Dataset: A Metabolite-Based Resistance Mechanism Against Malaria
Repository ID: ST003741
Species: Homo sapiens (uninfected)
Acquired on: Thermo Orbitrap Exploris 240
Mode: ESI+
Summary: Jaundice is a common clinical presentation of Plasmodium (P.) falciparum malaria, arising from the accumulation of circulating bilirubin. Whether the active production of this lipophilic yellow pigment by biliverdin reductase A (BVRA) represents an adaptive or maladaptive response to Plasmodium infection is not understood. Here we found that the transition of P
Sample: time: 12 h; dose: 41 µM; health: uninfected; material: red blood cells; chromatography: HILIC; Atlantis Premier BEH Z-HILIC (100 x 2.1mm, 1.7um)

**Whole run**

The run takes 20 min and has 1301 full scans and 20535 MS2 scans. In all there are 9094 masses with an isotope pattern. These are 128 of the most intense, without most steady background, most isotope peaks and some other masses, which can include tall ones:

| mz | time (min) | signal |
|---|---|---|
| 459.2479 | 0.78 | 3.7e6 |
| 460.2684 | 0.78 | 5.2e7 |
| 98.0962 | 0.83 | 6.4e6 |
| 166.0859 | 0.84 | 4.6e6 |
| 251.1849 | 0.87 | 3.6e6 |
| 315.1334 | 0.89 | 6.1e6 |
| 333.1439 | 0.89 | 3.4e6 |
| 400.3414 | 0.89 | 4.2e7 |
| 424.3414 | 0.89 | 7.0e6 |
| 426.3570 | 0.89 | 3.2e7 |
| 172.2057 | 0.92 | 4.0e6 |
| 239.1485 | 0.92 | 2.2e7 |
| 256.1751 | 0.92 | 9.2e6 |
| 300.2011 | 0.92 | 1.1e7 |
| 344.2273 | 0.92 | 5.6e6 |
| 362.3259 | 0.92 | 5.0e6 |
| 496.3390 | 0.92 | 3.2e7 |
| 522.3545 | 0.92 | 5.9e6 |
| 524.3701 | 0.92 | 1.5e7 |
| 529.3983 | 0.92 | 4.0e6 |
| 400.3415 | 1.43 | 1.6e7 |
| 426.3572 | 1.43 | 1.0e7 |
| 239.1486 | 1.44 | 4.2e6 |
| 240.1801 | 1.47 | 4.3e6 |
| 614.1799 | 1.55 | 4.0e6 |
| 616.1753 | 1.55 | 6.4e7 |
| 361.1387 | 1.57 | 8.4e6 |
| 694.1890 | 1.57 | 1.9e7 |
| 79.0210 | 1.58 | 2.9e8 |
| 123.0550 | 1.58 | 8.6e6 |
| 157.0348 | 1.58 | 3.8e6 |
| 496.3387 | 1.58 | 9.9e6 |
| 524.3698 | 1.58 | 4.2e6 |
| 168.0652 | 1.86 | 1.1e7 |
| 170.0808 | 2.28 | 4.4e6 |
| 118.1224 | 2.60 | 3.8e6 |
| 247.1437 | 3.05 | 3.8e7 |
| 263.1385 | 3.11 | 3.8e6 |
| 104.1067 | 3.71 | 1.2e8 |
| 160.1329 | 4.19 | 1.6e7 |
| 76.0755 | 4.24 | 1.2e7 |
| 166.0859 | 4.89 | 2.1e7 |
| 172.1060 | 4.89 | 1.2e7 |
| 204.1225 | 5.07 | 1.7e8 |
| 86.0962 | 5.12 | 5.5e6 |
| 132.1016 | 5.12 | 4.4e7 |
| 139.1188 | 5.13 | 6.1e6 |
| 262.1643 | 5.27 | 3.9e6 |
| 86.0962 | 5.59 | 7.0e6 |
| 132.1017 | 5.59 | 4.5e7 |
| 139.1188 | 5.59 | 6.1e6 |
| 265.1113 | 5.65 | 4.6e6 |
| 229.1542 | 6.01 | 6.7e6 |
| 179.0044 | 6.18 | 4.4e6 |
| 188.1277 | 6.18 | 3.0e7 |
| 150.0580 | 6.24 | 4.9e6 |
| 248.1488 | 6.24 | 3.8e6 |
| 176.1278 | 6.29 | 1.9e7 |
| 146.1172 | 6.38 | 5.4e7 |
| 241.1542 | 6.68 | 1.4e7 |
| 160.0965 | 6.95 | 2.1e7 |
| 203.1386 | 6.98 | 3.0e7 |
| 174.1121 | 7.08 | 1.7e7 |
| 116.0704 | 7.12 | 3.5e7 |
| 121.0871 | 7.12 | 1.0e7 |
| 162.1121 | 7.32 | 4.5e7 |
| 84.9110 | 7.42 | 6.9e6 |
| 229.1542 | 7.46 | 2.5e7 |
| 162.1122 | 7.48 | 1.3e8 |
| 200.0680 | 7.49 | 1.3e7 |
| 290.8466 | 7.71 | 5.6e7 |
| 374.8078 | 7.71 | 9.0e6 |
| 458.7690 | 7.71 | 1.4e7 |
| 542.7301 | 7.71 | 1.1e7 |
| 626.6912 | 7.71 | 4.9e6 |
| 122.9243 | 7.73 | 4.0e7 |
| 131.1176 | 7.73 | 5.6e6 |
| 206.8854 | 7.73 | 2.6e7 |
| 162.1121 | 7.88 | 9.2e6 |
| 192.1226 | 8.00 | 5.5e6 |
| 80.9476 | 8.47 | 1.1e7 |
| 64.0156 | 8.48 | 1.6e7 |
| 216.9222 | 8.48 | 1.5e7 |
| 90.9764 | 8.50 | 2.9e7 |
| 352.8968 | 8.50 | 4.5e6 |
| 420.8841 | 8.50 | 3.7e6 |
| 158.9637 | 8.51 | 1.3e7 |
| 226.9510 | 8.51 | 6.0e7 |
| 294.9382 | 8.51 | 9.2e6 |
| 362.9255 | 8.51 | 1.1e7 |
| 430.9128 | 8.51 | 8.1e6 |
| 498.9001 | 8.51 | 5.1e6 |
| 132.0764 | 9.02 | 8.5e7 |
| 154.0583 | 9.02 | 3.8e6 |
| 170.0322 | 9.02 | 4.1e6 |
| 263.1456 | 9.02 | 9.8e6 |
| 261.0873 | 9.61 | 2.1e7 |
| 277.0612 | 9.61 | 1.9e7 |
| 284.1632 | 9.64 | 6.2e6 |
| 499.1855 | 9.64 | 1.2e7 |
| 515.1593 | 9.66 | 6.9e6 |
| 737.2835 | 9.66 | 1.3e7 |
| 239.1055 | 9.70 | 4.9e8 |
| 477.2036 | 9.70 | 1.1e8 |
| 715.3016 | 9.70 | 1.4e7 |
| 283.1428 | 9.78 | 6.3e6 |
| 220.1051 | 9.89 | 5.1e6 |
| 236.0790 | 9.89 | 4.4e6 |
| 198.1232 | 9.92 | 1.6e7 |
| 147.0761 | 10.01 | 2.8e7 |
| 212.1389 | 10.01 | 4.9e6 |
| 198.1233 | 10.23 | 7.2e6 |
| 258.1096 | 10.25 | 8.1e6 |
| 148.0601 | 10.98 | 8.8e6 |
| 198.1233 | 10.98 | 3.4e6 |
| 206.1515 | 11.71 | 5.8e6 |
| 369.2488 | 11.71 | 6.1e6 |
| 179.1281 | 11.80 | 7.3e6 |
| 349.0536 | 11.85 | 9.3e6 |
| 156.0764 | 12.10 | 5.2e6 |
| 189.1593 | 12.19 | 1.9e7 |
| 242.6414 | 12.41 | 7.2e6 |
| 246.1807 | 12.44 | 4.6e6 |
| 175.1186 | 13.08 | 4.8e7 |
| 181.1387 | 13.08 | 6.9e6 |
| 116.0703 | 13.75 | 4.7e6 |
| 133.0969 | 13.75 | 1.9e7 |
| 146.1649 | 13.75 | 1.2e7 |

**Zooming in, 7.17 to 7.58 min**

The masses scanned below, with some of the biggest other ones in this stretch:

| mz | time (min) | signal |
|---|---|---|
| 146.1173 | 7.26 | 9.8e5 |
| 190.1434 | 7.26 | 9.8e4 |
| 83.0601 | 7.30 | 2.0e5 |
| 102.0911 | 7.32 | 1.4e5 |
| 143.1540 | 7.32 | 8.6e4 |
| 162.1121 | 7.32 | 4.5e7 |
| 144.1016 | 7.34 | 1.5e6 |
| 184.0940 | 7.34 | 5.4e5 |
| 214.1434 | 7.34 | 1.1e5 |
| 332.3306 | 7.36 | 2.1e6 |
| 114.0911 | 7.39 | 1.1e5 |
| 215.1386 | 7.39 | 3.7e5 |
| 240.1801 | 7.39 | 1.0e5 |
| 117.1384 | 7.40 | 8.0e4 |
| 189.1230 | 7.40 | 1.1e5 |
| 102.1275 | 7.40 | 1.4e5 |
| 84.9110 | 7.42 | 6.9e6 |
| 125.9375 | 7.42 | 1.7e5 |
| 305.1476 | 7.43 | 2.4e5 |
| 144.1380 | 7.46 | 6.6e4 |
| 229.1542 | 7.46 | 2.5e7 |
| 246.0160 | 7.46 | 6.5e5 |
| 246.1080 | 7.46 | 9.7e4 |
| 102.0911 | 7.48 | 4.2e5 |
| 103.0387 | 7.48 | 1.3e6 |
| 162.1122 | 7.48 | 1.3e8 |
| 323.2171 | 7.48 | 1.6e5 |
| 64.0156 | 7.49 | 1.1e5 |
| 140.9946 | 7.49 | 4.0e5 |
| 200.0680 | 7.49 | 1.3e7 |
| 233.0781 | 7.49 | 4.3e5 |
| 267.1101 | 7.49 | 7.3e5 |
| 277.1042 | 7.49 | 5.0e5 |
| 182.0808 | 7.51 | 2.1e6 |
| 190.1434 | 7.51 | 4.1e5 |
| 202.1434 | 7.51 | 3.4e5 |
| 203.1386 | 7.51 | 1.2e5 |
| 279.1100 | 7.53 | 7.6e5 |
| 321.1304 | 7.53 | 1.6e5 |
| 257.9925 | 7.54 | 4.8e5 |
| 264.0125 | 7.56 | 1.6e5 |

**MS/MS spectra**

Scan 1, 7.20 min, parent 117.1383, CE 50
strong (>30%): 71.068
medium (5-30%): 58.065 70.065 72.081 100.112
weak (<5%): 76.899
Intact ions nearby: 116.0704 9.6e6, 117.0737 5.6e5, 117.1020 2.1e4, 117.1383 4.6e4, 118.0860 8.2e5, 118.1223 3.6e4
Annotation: Tentative composition C6H17N2+. This scan alone may not settle the call. Some main peaks are unassigned, so the spectrum may be mixed. The spectrum may be mixed.

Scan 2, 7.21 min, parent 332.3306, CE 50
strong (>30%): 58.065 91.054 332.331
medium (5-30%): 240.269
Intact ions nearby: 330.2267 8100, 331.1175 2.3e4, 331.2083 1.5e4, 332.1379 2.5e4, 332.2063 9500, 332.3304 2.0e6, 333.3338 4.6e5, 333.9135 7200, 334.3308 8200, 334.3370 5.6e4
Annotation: Benzyl-dimethyl-tetradecylammonium, CCCCCCCCCCCCCC[N+](C)(C)Cc1ccccc1 or a close isomer (C23H42N, [M]+).
Fragment ions: 332.331 C23H42N+ (precursor) | 240.269 C16H34N+ (loss of C7H8) | 91.054 C7H7+ | 58.065 C3H8N+

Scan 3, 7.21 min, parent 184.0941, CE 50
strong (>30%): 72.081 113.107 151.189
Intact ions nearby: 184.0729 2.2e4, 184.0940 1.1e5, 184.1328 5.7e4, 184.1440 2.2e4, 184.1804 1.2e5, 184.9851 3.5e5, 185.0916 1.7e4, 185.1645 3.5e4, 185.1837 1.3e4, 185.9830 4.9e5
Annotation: The ion is C7H15NNaO3+. Another ion of the same compound would help confirm this.
Fragment ions: 72.081 C4H10N+

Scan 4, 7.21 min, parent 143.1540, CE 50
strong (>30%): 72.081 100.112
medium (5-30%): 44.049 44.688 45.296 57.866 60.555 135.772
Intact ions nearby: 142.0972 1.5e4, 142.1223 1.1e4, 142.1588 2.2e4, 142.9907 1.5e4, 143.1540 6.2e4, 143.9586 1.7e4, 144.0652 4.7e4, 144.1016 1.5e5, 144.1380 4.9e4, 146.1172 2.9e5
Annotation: The ion is C8H19N2+.
Fragment ions: 100.112 C6H14N+ (loss of C2H5N) | 72.081 C4H10N+ (loss of C4H9N) | 44.049 C2H6N+ (loss of C6H13N)

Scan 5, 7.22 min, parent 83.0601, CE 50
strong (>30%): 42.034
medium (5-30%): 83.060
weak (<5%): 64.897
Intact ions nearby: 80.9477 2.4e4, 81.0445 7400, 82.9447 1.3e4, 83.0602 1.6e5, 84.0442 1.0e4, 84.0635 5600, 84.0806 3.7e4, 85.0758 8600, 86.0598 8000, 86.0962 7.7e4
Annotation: The ion is C4H7N2+. This scan alone may not settle the call.
Fragment ions: 83.060 C4H7N2+ (precursor) | 42.034 C2H4N+ (loss of C2H3N)

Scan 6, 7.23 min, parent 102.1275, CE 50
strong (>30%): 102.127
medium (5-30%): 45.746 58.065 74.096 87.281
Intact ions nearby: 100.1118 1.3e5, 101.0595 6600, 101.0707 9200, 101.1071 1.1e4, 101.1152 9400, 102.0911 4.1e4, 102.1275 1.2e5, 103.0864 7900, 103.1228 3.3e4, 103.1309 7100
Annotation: C6H16N+; most likely C6H15N as [M+H]+. No structure assigned.
Candidates for C6H15N [M+H]+, with the chance of each: Triethylamine, CCN(CC)CC: 0.49 | none of these: 0.51
Fragment ions: 102.127 C6H16N+ (precursor) | 74.096 C4H12N+ (loss of C2H4) | 58.065 C3H8N+ (loss of C3H8)

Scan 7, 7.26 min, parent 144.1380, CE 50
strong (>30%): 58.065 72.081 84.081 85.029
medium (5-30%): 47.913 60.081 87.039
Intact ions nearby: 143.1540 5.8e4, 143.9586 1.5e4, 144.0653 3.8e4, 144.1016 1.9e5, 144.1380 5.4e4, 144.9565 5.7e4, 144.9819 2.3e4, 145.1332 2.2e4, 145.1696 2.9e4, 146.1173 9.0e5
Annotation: The ion is C8H18NO+.
Fragment ions: 84.081 C5H10N+ (loss of C3H8O) | 72.081 C4H10N+ (loss of C4H8O) | 60.081 C3H10N+ (loss of C5H8O) | 58.065 C3H8N+ (loss of C5H10O)

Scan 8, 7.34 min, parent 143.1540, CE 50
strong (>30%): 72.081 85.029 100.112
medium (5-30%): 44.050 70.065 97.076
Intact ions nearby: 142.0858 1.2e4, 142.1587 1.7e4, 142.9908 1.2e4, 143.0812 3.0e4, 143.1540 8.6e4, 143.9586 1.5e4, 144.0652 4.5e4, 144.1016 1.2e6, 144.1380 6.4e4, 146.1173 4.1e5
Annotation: The ion is C8H19N2+.
Fragment ions: 100.112 C6H14N+ (loss of C2H5N) | 72.081 C4H10N+ (loss of C4H9N) | 70.065 C4H8N+ (loss of C4H11N) | 44.050 C2H6N+ (loss of C6H13N)

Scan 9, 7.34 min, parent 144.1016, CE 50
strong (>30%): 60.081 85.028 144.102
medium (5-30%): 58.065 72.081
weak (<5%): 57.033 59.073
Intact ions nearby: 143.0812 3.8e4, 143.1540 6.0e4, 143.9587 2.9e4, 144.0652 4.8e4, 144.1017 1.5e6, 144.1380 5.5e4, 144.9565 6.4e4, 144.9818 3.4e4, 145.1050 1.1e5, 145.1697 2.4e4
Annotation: The ion is C7H14NO2+.
Fragment ions: 144.102 C7H14NO2+ (precursor) | 85.028 C4H5O2+ (loss of C3H9N) | 72.081 C4H10N+ (loss of C3H4O2) | 60.081 C3H10N+ (loss of C4H4O2) | 58.065 C3H8N+ (loss of C4H6O2)

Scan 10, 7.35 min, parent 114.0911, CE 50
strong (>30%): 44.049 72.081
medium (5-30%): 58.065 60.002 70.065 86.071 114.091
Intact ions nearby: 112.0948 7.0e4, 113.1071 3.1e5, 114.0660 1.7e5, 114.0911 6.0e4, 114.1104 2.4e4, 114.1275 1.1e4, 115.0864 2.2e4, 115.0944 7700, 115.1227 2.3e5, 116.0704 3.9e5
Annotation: The ion is C6H12NO+.
Fragment ions: 114.091 C6H12NO+ (precursor) | 72.081 C4H10N+ (loss of C2H2O) | 70.065 C4H8N+ (loss of C2H4O) | 58.065 C3H8N+ (loss of C3H4O) | 44.049 C2H6N+ (loss of C4H6O)

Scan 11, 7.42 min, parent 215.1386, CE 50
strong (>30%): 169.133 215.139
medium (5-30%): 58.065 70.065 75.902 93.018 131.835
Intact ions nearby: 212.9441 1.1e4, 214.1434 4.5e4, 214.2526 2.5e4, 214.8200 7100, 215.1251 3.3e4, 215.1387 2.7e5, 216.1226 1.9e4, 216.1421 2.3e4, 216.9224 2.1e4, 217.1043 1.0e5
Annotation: The ion is C10H19N2O3+.
Fragment ions: 215.139 C10H19N2O3+ (precursor) | 169.133 C9H17N2O+ (loss of CH2O2) | 70.065 C4H8N+ | 58.065 C3H8N+

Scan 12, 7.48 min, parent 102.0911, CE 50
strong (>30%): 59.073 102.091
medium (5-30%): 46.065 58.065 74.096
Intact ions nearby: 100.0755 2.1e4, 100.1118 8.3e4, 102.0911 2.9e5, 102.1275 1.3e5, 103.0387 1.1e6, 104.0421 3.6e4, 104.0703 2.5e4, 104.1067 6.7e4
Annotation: The ion is C5H12NO+. May be an in-source fragment.
Fragment ions: 102.091 C5H12NO+ (precursor) | 74.096 C4H12N+ (loss of CO) | 58.065 C3H8N+ (loss of C2H4O) | 46.065 C2H8N+ (loss of C3H4O)

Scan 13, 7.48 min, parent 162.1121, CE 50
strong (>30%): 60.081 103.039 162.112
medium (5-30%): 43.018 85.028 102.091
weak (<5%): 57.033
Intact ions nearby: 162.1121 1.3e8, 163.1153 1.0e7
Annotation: The ion is C7H16NO3+. Class: Organonitrogen compounds.
Fragment ions: 162.112 C7H16NO3+ (precursor) | 103.039 C4H7O3+ (loss of C3H9N) | 102.091 C5H12NO+ (loss of C2H4O2) | 85.028 C4H5O2+ | 60.081 C3H10N+ | 57.033 C3H5O+ | 43.018 C2H3O+

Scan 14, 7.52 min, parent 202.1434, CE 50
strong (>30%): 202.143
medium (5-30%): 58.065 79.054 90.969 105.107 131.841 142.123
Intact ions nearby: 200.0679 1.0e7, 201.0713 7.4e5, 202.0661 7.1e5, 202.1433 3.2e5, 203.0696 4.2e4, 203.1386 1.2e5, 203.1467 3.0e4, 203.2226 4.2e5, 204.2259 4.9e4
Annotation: The ion is C10H20NO3+.
Candidates for C10H19NO3 [M+H]+, with the chance of each: 4-hydroxy-2,2,6,6-tetramethylpiperidine-4-carboxylic acid, CC1(C)CC(O)(C(=O)O)CC(C)(C)N1: 0.12 | none of these: 0.88
Fragment ions: 202.143 C10H20NO3+ (precursor) | 142.123 C8H16NO+ (loss of C2H4O2) | 79.054 C6H7+ | 58.065 C3H8N+

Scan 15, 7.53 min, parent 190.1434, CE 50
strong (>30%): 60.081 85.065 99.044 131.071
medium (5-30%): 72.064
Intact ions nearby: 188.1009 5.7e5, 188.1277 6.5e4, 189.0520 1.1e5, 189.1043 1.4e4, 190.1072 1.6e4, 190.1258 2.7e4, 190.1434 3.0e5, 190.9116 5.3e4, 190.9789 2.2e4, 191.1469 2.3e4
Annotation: The ion is C9H20NO3+.
Fragment ions: 131.071 C6H11O3+ (loss of C3H9N) | 99.044 C5H7O2+ | 85.065 C5H9O+ | 60.081 C3H10N+

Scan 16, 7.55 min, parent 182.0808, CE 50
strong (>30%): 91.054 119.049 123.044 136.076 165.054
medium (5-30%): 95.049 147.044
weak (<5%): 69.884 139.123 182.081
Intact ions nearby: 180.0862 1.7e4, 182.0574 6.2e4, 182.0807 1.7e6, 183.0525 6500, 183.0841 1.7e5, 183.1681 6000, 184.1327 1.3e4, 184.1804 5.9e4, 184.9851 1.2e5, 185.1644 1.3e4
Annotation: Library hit: Tyrosine; C9H11NO3; [M+H]+; OC(=O)C(N)Cc1ccc(O)cc1.
Fragment ions: 182.081 C9H12NO3+ (precursor) | 165.054 C9H9O3+ (loss of NH3) | 147.044 C9H7O2+ (loss of H2O + NH3) | 136.076 C8H10NO+ (loss of CH2O2) | 123.044 C7H7O2+ (loss of C2H5NO) | 119.049 C8H7O+ (loss of CH5NO2) | 95.049 C6H7O+ (loss of C3H5NO2) | 91.054 C7H7+ (loss of C2H5NO3)

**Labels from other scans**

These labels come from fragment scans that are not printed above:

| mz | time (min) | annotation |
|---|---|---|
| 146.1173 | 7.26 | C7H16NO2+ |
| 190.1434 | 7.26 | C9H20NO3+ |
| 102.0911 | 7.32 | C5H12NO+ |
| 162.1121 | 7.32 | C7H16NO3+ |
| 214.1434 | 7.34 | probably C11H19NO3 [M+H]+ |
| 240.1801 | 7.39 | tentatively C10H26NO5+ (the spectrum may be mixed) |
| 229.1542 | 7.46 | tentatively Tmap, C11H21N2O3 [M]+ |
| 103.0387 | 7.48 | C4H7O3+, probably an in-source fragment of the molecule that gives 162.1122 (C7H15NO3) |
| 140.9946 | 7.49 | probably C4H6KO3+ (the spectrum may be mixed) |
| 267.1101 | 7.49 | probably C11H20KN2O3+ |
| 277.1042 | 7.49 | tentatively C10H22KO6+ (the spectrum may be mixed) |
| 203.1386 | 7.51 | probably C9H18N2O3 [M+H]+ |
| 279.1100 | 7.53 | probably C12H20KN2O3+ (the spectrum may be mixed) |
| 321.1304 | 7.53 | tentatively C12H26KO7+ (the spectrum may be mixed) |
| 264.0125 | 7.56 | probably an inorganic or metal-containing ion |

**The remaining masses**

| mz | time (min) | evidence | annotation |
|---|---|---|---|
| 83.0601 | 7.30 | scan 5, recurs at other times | probably C4H7N2+ (perhaps background, or a peak's tail) |
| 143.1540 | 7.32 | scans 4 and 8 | C8H19N2+ |
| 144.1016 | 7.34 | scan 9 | C7H14NO2+ |
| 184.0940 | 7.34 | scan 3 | probably C7H15NNaO3+ |
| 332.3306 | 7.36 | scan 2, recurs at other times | Benzyl-dimethyl-tetradecylammonium or an isomer, C23H42N [M]+, usually a lab contaminant (perhaps background, or a peak's tail) |
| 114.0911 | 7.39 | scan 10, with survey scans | probably an isotope peak of 112.0948, and not the ion that its scan alone suggests |
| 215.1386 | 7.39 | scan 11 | C10H19N2O3+ |
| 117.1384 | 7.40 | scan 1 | tentatively C6H17N2+ (the spectrum may be mixed) |
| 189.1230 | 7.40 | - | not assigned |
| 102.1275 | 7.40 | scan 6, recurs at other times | probably C6H15N [M+H]+ (perhaps background, or a peak's tail) |
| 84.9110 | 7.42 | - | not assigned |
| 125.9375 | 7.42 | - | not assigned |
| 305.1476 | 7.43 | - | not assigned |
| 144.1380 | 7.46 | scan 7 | C8H18NO+ |
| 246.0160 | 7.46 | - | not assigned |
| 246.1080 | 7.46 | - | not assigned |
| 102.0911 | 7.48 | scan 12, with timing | C5H12NO+, probably an in-source fragment of the molecule that gives 162.1122 (C7H15NO3) |
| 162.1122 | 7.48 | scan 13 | C7H16NO3+, which with 200.0680, 323.2171, 102.0911 and 103.0387 fits [M+H]+ of C7H15NO3 |
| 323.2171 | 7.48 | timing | probably [2M+H]+ of the molecule that gives 162.1122 (C7H15NO3) |
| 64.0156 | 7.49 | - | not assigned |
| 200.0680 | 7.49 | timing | probably [M+K]+ of the molecule that gives 162.1122 (C7H15NO3) |
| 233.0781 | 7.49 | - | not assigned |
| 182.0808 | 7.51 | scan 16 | putatively Tyrosine, C9H11NO3 [M+H]+ |
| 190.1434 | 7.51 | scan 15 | C9H20NO3+ |
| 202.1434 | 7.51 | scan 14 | C10H20NO3+ |
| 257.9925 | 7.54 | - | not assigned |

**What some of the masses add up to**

- At 7.48 min, 5 masses probably come from one molecule, C7H15NO3: 162.1122 [M+H]+, 200.0680 [M+K]+, 323.2171 [2M+H]+, 102.0911 fragment and 103.0387 fragment.